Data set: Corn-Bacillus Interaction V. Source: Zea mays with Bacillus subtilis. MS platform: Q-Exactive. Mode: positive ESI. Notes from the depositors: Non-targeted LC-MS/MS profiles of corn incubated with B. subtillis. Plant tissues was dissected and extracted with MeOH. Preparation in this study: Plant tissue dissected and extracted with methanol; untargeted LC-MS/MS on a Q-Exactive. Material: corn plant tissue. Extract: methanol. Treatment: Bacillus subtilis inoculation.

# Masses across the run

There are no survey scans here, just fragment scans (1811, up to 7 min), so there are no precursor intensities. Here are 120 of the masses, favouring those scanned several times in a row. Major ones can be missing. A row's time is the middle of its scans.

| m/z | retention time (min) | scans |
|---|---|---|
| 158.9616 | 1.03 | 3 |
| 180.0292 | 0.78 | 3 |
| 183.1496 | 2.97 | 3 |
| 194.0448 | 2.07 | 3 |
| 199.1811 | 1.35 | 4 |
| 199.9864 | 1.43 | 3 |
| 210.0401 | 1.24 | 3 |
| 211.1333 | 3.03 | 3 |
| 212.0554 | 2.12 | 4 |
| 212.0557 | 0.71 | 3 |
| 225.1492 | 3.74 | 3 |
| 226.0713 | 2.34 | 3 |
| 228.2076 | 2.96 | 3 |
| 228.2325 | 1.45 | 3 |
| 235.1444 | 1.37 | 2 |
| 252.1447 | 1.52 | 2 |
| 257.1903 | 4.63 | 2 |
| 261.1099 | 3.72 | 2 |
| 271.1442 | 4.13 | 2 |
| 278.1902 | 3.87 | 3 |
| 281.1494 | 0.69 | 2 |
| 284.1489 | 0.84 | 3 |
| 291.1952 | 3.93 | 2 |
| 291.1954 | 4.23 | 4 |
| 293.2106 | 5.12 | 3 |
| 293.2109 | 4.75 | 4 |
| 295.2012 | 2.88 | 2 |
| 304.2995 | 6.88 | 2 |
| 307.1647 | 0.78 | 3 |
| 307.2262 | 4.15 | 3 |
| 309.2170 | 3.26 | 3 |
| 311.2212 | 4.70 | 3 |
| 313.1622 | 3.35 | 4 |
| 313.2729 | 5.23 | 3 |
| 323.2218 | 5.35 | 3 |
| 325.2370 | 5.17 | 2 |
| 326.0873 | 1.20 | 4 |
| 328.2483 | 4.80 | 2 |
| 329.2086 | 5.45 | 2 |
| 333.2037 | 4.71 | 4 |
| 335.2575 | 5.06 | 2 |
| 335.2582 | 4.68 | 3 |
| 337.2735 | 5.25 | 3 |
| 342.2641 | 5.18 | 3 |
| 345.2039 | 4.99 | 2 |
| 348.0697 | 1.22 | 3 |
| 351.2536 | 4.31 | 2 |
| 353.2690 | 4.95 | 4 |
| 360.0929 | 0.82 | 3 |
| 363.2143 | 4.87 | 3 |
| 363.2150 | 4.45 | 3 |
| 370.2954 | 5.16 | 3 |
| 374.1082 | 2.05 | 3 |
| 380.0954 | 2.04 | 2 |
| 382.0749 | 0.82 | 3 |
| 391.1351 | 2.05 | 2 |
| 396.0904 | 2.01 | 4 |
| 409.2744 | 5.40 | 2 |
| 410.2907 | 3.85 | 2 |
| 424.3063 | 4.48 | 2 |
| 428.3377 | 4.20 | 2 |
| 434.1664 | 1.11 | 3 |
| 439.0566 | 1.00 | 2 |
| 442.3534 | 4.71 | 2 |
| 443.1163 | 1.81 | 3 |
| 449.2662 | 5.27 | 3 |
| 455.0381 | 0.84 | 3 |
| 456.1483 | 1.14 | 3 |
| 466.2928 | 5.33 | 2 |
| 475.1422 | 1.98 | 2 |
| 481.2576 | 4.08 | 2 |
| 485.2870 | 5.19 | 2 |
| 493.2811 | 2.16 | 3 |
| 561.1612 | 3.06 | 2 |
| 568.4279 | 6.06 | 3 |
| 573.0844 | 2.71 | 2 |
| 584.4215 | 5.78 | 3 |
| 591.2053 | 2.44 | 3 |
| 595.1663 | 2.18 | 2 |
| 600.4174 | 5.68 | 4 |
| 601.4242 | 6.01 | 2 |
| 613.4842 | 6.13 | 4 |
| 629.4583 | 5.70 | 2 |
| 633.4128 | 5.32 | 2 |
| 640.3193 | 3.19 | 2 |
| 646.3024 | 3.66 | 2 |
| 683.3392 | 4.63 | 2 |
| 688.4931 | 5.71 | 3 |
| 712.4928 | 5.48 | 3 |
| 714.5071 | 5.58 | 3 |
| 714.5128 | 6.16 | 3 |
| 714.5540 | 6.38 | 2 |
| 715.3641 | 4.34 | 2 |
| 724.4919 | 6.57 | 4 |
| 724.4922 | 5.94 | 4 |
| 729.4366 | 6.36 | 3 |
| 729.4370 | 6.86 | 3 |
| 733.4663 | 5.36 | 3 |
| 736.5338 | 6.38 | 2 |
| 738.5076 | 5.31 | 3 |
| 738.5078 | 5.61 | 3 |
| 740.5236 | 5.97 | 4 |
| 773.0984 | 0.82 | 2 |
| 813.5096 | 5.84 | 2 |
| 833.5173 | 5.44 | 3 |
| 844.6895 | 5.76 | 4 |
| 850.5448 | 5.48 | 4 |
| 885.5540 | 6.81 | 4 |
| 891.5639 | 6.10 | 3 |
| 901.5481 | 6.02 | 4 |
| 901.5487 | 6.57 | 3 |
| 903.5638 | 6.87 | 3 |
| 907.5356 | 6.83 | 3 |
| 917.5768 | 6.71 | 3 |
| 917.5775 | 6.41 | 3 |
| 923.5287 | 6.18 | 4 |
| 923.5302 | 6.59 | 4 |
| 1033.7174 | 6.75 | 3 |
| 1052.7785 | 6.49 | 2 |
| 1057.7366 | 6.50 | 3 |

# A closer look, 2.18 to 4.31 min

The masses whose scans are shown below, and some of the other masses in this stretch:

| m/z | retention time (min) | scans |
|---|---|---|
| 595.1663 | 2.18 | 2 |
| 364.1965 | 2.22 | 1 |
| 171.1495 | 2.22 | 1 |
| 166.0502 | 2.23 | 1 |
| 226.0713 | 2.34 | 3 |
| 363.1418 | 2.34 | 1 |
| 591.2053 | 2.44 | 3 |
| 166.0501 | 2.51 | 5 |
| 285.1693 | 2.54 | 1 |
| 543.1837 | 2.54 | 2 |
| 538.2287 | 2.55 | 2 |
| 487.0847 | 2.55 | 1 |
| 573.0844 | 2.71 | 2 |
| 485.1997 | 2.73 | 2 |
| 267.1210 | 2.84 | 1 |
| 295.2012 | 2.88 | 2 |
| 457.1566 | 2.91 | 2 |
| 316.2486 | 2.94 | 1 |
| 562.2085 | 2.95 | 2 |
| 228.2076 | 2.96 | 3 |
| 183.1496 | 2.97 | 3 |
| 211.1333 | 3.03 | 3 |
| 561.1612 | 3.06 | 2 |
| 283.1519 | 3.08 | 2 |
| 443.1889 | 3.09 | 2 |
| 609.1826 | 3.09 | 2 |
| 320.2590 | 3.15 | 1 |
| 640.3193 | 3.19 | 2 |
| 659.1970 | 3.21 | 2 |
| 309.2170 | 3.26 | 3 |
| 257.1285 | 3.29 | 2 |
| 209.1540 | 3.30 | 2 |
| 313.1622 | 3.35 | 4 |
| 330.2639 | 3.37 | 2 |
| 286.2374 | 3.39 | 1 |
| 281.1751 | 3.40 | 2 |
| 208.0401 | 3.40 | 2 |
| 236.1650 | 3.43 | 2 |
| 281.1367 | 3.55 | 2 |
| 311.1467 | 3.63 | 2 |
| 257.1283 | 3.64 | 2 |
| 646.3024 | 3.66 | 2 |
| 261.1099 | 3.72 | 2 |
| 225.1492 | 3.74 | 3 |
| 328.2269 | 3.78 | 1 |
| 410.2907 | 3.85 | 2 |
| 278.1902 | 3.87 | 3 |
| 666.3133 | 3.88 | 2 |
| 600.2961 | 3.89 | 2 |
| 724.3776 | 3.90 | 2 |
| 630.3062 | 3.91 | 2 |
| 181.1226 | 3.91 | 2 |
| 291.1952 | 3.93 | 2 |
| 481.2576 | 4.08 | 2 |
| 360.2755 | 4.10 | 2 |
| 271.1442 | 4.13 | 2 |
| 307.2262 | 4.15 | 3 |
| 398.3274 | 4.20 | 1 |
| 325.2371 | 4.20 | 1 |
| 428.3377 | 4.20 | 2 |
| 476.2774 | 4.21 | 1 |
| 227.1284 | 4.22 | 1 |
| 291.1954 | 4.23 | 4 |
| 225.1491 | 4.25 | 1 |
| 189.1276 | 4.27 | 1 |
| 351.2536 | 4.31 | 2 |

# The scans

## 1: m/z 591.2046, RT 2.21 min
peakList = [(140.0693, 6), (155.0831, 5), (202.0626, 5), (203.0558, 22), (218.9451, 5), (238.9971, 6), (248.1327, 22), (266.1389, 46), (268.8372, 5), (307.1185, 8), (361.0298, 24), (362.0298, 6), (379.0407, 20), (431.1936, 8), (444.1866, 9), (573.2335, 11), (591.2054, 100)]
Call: Ion formula C27H36NaO13+; adduct and structure open. This scan alone may not settle the call. Much of the strong signal is not assigned to this ion.

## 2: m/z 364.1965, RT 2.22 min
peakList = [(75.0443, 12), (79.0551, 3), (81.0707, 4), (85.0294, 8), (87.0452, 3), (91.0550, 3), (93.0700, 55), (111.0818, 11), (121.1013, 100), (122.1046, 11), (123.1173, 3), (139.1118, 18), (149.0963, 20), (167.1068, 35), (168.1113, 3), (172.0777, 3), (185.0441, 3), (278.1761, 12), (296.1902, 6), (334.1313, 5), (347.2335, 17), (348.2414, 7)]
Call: C16H26O8, seen as [M+NH4]+. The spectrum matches [(2S,3R,4S,5S,6R)-3,4,5-trihydroxy-6-(hydroxymethyl)oxan-2-yl] (2E,6E)-8-hydroxy-2,6-dimethylocta-2,6-dienoate, OC1C(CO)OC(OC(=O)C(C)=CCCC(C)=CCO)C(O)C1O (MSI level 2). Regioisomers cannot be ruled out by MS2. Belongs to Lipids and lipid-like molecules > Prenol lipids.
Assigned peaks: 75.0443 C3H7O2+; 79.0551 C6H7+; 81.0707 C6H9+; 85.0294 C4H5O2+; 91.0550 C7H7+; 93.0700 C7H9+; 121.1013 C9H13+; 123.1173 C9H15+; 139.1118 C9H15O+; 149.0963 C10H13O+; 167.1068 C10H15O2+

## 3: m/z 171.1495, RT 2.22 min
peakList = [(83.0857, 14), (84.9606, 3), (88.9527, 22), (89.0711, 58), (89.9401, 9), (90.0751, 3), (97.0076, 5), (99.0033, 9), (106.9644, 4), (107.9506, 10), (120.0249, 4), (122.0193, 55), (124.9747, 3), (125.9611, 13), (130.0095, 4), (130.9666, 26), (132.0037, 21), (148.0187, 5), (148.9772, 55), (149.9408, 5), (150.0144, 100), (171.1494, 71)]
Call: Best ion formula, uncertain: C9H19N2O+. This ion alone may not settle the call. Much of the strong signal is not assigned to this ion.

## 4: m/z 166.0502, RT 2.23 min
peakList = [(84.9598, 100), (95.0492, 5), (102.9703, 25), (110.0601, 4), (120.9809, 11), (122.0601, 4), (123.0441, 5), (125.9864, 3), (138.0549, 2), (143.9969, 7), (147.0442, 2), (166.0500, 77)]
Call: Ion formula C8H8NO3+; adduct and structure open. May be an in-source fragment. Much of the strong signal is not assigned to this ion.

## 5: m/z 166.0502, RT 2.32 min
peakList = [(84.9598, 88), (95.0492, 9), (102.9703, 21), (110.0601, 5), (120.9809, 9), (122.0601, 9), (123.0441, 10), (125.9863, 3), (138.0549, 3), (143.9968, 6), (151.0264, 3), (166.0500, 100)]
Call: Ion formula C8H8NO3+; adduct and structure open. May be an in-source fragment.

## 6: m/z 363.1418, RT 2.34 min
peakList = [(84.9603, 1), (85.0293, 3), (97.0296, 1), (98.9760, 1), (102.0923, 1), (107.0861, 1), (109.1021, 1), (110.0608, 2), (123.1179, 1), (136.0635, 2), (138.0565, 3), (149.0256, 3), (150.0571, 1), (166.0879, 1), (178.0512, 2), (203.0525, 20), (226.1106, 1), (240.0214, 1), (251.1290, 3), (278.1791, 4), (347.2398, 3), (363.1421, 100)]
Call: C17H24NaO7+; most likely C17H24O7 as [M+Na]+. No structure assigned.
Assigned peaks: 85.0293 C4H5O2+; 107.0861 C8H11+; 109.1021 C8H13+; 123.1179 C9H15+; 203.0525 C6H12NaO6+; 251.1290 C14H19O4+; 363.1421 C17H24NaO7+ precursor

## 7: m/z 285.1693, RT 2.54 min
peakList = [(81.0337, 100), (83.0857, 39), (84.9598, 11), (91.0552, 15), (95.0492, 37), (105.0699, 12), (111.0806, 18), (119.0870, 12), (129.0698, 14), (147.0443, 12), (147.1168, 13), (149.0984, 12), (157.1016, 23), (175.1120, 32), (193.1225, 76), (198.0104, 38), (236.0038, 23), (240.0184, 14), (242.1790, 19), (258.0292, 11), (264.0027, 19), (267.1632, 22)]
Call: C15H25O5+; most likely C15H24O5 as [M+H]+. No structure assigned.
Structure candidates for C15H24O5 [M+H]+, most likely first: O=C(CCCCCCCc1ccco1)OCC(O)CO (in silico), p=0.11; other, p=0.89
Assigned peaks: 81.0337 C5H5O+; 83.0857 C6H11+; 91.0552 C7H7+; 95.0492 C6H7O+; 105.0699 C8H9+; 111.0806 C7H11O+; 129.0698 C10H9+; 147.0443 C9H7O2+; 147.1168 C11H15+; 157.1016 C12H13+; 175.1120 C12H15O+; 193.1225 C12H17O2+ (loss of C3H8O3)

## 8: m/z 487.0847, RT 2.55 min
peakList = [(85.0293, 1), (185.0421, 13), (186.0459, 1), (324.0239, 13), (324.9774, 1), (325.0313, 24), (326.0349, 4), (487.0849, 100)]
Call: Ion formula C21H20NaO12+; adduct and structure open. Class: Flavonoids.
Assigned peaks: 185.0421 C6H10NaO5+; 324.0239 C15H9NaO7+•; 325.0313 C15H10NaO7+; 487.0849 C21H20NaO12+ precursor

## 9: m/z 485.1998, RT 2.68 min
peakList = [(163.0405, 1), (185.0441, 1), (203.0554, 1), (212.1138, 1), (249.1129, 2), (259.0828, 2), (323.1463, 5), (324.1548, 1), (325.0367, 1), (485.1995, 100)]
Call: C21H34NaO11+; most likely C21H34O11 as [M+Na]+. No structure assigned.
Assigned peaks: 185.0441 C8H9O5+; 203.0554 C8H11O6+; 249.1129 C14H17O4+; 323.1463 C15H24NaO6+; 485.1995 C21H34NaO11+ precursor

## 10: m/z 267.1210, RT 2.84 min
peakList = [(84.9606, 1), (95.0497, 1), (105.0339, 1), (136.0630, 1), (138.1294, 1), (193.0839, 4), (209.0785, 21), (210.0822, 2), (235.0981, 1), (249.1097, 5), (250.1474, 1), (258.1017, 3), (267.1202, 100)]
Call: C12H20NaO5+; most likely C12H20O5 as [M+Na]+. No structure assigned.
Assigned peaks: 105.0339 C7H5O+; 193.0839 C9H14NaO3+ (loss of C3H6O2); 209.0785 C9H14NaO4+ (loss of C3H6O); 249.1097 C12H18NaO4+ (loss of H2O); 267.1202 C12H20NaO5+ precursor

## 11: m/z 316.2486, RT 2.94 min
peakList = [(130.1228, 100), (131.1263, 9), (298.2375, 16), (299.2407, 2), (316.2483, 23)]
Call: Ion formula C17H34NO4+; adduct and structure open.
Assigned peaks: 130.1228 C7H16NO+; 298.2375 C17H32NO3+ (loss of H2O); 316.2483 C17H34NO4+ precursor

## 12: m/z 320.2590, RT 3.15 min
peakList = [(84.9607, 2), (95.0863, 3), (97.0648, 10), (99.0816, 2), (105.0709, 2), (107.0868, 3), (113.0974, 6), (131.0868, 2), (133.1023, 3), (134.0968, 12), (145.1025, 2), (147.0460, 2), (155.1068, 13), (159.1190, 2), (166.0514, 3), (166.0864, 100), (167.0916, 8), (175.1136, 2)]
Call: C20H34NO2+; most likely C20H33NO2 as [M+H]+. No structure assigned.
Assigned peaks: 97.0648 C6H9O+; 134.0968 C9H12N+; 155.1068 C9H15O2+; 166.0864 C9H12NO2+

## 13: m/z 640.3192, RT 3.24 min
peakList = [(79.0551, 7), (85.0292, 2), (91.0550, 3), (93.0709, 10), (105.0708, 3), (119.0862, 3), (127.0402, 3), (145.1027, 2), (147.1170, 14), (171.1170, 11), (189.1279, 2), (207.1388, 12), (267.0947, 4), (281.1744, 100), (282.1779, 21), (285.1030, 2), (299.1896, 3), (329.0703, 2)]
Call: C28H50NO15+; most likely C28H46O15 as [M+NH4]+. No structure assigned.
Assigned peaks: 79.0551 C6H7+; 93.0709 C7H9+; 147.1170 C11H15+; 171.1170 C13H15+; 207.1388 C13H19O2+; 281.1744 C16H25O4+

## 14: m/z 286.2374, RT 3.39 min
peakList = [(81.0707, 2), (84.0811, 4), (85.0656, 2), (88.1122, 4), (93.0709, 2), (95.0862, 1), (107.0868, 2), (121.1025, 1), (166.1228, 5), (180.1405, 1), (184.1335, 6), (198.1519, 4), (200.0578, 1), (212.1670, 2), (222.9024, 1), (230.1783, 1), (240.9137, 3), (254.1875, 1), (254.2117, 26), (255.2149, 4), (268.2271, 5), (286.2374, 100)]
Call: Ion formula C16H32NO3+; adduct and structure open. May be an in-source fragment.
Assigned peaks: 81.0707 C6H9+; 84.0811 C5H10N+; 85.0656 C5H9O+; 88.1122 C5H14N+; 93.0709 C7H9+; 95.0862 C7H11+; 184.1335 C10H18NO2+; 254.2117 C15H28NO2+ (loss of CH4O); 268.2271 C16H30NO2+ (loss of H2O); 286.2374 C16H32NO3+ precursor

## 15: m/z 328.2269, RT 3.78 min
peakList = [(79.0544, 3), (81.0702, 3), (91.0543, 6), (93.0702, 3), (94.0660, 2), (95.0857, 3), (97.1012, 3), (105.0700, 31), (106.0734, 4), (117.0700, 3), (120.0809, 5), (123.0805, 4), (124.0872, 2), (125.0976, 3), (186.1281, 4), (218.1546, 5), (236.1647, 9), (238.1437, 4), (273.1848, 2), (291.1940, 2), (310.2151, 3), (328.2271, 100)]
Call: Best formula C21H29NO2 as [M+H]+; not identified further.
Assigned peaks: 79.0544 C6H7+; 81.0702 C6H9+; 91.0543 C7H7+; 93.0702 C7H9+; 94.0660 C6H8N+; 95.0857 C7H11+; 97.1012 C7H13+; 105.0700 C8H9+; 117.0700 C9H9+; 120.0809 C8H10N+; 123.0805 C8H11O+; 186.1281 C13H16N+; 218.1546 C14H20NO+; 236.1647 C14H22NO2+ (loss of C7H8); 273.1848 C18H25O2+ (loss of C3H5N); 310.2151 C21H28NO+ (loss of H2O); 328.2271 C21H30NO2+ precursor

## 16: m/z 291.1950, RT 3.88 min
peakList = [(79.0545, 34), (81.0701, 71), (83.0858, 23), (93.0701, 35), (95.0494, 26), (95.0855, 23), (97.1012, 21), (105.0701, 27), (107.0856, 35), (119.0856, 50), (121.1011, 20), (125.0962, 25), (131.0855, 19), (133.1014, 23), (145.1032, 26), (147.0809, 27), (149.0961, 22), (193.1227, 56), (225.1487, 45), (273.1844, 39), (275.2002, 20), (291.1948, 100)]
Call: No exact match. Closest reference: FA 18:3;O2 ([M+H-H2O]+ 293.2111), shifted by -2.0157 (-H2). That gives C18H27O3+. The link is tentative.
Assigned peaks: 79.0545 C6H7+; 81.0701 C6H9+; 83.0858 C6H11+; 93.0701 C7H9+; 95.0494 C6H7O+; 95.0855 C7H11+; 97.1012 C7H13+; 105.0701 C8H9+; 107.0856 C8H11+; 119.0856 C9H11+; 121.1011 C9H13+; 125.0962 C8H13O+; 131.0855 C10H11+; 133.1014 C10H13+; 147.0809 C10H11O+; 149.0961 C10H13O+; 273.1844 C18H25O2+ (loss of H2O); 291.1948 C18H27O3+ precursor

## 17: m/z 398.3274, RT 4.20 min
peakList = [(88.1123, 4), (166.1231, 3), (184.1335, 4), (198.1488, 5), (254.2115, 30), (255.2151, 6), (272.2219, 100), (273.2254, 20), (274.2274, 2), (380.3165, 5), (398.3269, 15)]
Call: Best ion formula, uncertain: C23H44NO4+.
Assigned peaks: 184.1335 C10H18NO2+; 198.1488 C11H20NO2+; 254.2115 C15H28NO2+; 272.2219 C15H30NO3+; 380.3165 C23H42NO3+ (loss of H2O); 398.3269 C23H44NO4+ precursor

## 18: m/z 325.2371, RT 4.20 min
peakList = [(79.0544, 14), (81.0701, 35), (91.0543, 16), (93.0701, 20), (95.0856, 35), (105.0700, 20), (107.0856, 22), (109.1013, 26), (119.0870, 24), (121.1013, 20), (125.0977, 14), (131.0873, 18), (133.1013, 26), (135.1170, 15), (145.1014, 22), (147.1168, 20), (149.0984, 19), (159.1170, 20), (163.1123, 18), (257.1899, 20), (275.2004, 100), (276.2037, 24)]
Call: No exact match. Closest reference: FA 18:2;O3 ([M+H-H2O]+ 311.2217), shifted by +14.0157 (+CH2). That gives C19H33O4+. Probably one more CH2 (methylated form or homolog); the site is not known. The link is tentative.
Assigned peaks: 79.0544 C6H7+; 81.0701 C6H9+; 91.0543 C7H7+; 93.0701 C7H9+; 95.0856 C7H11+; 105.0700 C8H9+; 107.0856 C8H11+; 109.1013 C8H13+; 121.1013 C9H13+; 133.1013 C10H13+; 135.1170 C10H15+; 145.1014 C11H13+; 147.1168 C11H15+; 159.1170 C12H15+; 163.1123 C11H15O+; 257.1899 C18H25O+; 275.2004 C18H27O2+

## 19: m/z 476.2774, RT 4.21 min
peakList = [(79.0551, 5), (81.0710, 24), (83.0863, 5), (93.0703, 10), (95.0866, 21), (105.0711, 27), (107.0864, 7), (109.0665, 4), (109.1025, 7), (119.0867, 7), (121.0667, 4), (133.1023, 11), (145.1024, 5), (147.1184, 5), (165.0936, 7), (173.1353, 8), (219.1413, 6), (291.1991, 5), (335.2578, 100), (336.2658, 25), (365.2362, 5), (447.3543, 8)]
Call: lysophosphatidylethanolamine; LPE 18:3; C23H42NO7P; [M+H]+.
Assigned peaks: 79.0551 C6H7+; 83.0863 C6H11+; 93.0703 C7H9+; 107.0864 C8H11+; 335.2578 C21H35O3+; 336.2658 C17H39NO3P+

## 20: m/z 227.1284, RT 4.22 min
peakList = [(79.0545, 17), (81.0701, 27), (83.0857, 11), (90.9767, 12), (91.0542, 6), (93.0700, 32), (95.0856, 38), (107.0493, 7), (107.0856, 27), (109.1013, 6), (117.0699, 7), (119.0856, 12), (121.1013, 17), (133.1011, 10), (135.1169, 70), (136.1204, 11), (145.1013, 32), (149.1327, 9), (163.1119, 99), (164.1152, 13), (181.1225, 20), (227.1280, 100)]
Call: Ion formula C12H19O4+; adduct and structure open.
Assigned peaks: 79.0545 C6H7+; 81.0701 C6H9+; 83.0857 C6H11+; 91.0542 C7H7+; 93.0700 C7H9+; 95.0856 C7H11+; 107.0493 C7H7O+; 107.0856 C8H11+; 109.1013 C8H13+; 117.0699 C9H9+; 119.0856 C9H11+; 121.1013 C9H13+; 133.1011 C10H13+ (loss of C2H6O4); 135.1169 C10H15+ (loss of C2H4O4); 145.1013 C11H13+; 149.1327 C11H17+ (loss of CH2O4); 163.1119 C11H15O+ (loss of CH2O2 + H2O); 181.1225 C11H17O2+ (loss of CH2O2); 227.1280 C12H19O4+ precursor

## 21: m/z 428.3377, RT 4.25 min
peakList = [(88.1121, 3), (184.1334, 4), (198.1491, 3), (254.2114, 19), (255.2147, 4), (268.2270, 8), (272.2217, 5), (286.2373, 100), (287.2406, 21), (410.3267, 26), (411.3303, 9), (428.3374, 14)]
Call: Best ion formula, uncertain: C24H46NO5+.
Assigned peaks: 254.2114 C15H28NO2+; 268.2270 C16H30NO2+; 272.2217 C15H30NO3+; 286.2373 C16H32NO3+; 410.3267 C24H44NO4+ (loss of H2O); 428.3374 C24H46NO5+ precursor

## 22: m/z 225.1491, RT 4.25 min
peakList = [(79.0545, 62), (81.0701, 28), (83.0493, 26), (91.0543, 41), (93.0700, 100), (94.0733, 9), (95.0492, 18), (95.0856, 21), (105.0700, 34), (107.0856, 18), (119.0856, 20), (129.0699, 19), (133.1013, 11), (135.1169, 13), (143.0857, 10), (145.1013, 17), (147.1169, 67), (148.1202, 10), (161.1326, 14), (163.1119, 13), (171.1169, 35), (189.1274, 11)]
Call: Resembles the [M+H-H2O]+ spectrum of Brassylic acid (O=C(O)CCCCCCCCCCCC(=O)O, m/z 227.1642); the precursor differs by -H2. That gives C13H21O3+. The formula is firmer than the structure.
Assigned peaks: 79.0545 C6H7+; 81.0701 C6H9+; 83.0493 C5H7O+; 91.0543 C7H7+; 93.0700 C7H9+; 95.0492 C6H7O+; 95.0856 C7H11+; 105.0700 C8H9+; 107.0856 C8H11+; 119.0856 C9H11+; 129.0699 C10H9+; 133.1013 C10H13+ (loss of C3H8O3); 135.1169 C10H15+ (loss of C3H6O3); 143.0857 C11H11+; 145.1013 C11H13+; 147.1169 C11H15+ (loss of C2H6O3); 161.1326 C12H17+ (loss of CH2O2 + H2O); 171.1169 C13H15+ (loss of 3 H2O); 189.1274 C13H17O+ (loss of 2 H2O)

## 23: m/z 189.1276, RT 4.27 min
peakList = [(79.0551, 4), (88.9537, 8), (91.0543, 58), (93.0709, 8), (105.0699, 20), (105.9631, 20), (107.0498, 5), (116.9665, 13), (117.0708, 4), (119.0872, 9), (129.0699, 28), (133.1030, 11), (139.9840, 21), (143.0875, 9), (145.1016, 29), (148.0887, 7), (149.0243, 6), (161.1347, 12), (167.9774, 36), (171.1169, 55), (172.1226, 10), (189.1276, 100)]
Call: Ion formula C13H17O+; adduct and structure open.
Assigned peaks: 79.0551 C6H7+; 91.0543 C7H7+ (loss of C6H10O); 93.0709 C7H9+ (loss of C6H8O); 105.0699 C8H9+ (loss of C5H8O); 107.0498 C7H7O+ (loss of C6H10); 117.0708 C9H9+ (loss of C4H8O); 129.0699 C10H9+ (loss of C3H8O); 145.1016 C11H13+ (loss of C2H4O); 148.0887 C10H12O+•; 171.1169 C13H15+ (loss of H2O); 189.1276 C13H17O+ precursor

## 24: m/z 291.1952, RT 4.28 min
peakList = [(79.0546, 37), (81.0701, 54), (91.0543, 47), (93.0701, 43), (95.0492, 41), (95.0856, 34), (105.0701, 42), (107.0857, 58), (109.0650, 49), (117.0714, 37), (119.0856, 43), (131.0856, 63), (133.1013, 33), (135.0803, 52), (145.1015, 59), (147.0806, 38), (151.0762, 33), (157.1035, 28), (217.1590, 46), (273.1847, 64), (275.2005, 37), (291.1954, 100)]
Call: Ion formula C18H27O3+; adduct and structure open.
Assigned peaks: 79.0546 C6H7+; 81.0701 C6H9+; 91.0543 C7H7+; 93.0701 C7H9+; 95.0492 C6H7O+; 95.0856 C7H11+; 105.0701 C8H9+; 107.0857 C8H11+; 109.0650 C7H9O+; 119.0856 C9H11+; 131.0856 C10H11+; 133.1013 C10H13+; 135.0803 C9H11O+; 145.1015 C11H13+; 147.0806 C10H11O+; 151.0762 C9H11O2+; 217.1590 C15H21O+ (loss of C3H6O2); 273.1847 C18H25O2+ (loss of H2O); 291.1954 C18H27O3+ precursor

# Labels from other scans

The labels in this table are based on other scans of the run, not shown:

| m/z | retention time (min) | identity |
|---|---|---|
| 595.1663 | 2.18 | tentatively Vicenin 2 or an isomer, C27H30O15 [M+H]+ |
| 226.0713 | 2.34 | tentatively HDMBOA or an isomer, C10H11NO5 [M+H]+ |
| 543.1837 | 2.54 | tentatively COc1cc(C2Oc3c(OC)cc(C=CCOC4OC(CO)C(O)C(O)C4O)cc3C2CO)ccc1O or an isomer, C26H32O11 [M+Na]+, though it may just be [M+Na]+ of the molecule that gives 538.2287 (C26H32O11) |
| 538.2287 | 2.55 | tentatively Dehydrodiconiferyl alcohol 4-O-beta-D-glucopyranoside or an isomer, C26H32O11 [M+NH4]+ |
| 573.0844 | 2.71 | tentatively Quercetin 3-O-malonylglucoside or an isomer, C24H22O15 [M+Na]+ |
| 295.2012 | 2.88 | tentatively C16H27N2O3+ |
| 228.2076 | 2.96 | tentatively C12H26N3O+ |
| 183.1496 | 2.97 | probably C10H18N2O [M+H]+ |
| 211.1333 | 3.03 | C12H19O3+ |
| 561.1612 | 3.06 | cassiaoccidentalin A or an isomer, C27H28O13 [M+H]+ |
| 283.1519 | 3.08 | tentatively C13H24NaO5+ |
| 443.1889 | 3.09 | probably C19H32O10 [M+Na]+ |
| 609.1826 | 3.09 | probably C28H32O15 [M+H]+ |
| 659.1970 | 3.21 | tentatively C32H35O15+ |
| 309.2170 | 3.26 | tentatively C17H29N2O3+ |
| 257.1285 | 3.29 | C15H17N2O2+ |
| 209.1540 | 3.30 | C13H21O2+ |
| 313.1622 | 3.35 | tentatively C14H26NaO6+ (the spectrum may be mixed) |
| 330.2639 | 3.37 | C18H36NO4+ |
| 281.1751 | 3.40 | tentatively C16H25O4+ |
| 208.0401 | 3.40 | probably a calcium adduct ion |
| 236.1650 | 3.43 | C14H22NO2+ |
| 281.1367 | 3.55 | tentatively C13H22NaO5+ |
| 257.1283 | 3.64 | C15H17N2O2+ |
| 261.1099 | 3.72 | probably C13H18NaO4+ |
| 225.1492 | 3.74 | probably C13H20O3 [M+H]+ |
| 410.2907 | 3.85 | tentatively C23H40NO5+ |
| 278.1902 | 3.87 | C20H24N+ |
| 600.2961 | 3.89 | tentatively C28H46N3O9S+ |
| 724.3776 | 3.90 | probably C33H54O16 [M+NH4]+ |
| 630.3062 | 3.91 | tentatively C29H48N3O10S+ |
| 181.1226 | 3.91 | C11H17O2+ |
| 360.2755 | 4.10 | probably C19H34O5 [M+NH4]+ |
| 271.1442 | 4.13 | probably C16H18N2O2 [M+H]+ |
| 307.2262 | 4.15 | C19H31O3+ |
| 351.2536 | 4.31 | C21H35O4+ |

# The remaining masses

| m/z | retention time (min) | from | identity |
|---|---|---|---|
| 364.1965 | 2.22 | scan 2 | putatively [(2S,3R,4S,5S,6R)-3,4,5-trihydroxy-6-(hydroxymethyl)oxan-2-yl] (2E,6E)-8-hydroxy-2,6-dimethylocta-2,6-dienoate or an isomer, C16H26O8 [M+NH4]+ |
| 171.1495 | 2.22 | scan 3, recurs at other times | tentatively C9H19N2O+ (the spectrum may be mixed) (perhaps background, or a peak's tail) |
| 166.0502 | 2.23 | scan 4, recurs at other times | probably C8H8NO3+ (the spectrum may be mixed) (perhaps background, or a peak's tail) |
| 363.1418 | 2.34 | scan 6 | probably C17H24O7 [M+Na]+ |
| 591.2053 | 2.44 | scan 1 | probably C27H36NaO13+ (the spectrum may be mixed) |
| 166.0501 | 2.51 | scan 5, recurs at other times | probably C8H8NO3+ (perhaps background, or a peak's tail) |
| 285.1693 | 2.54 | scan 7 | probably C15H24O5 [M+H]+ |
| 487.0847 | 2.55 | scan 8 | C21H20NaO12+ |
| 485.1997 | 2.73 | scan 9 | probably C21H34O11 [M+Na]+ |
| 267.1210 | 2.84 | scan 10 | probably C12H20O5 [M+Na]+ |
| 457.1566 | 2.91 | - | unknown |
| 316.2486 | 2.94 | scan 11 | C17H34NO4+ |
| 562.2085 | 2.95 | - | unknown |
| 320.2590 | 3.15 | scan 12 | probably C20H33NO2 [M+H]+ |
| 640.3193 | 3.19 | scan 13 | probably C28H46O15 [M+NH4]+ |
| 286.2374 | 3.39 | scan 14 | probably C16H32NO3+ |
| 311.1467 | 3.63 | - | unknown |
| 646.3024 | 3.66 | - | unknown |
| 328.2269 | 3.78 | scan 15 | probably C21H29NO2 [M+H]+ |
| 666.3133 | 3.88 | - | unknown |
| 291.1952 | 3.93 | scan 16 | C18H27O3+ |
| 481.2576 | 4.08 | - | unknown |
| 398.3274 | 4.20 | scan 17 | tentatively C23H44NO4+ |
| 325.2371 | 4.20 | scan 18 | C19H33O4+ |
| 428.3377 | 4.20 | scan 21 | tentatively C24H46NO5+ |
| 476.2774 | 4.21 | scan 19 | LPE 18:3, C23H42NO7P [M+H]+ |
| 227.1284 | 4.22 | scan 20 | C12H19O4+ |
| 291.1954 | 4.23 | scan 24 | C18H27O3+ |
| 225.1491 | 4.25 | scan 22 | C13H21O3+ |
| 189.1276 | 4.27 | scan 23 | C13H17O+ |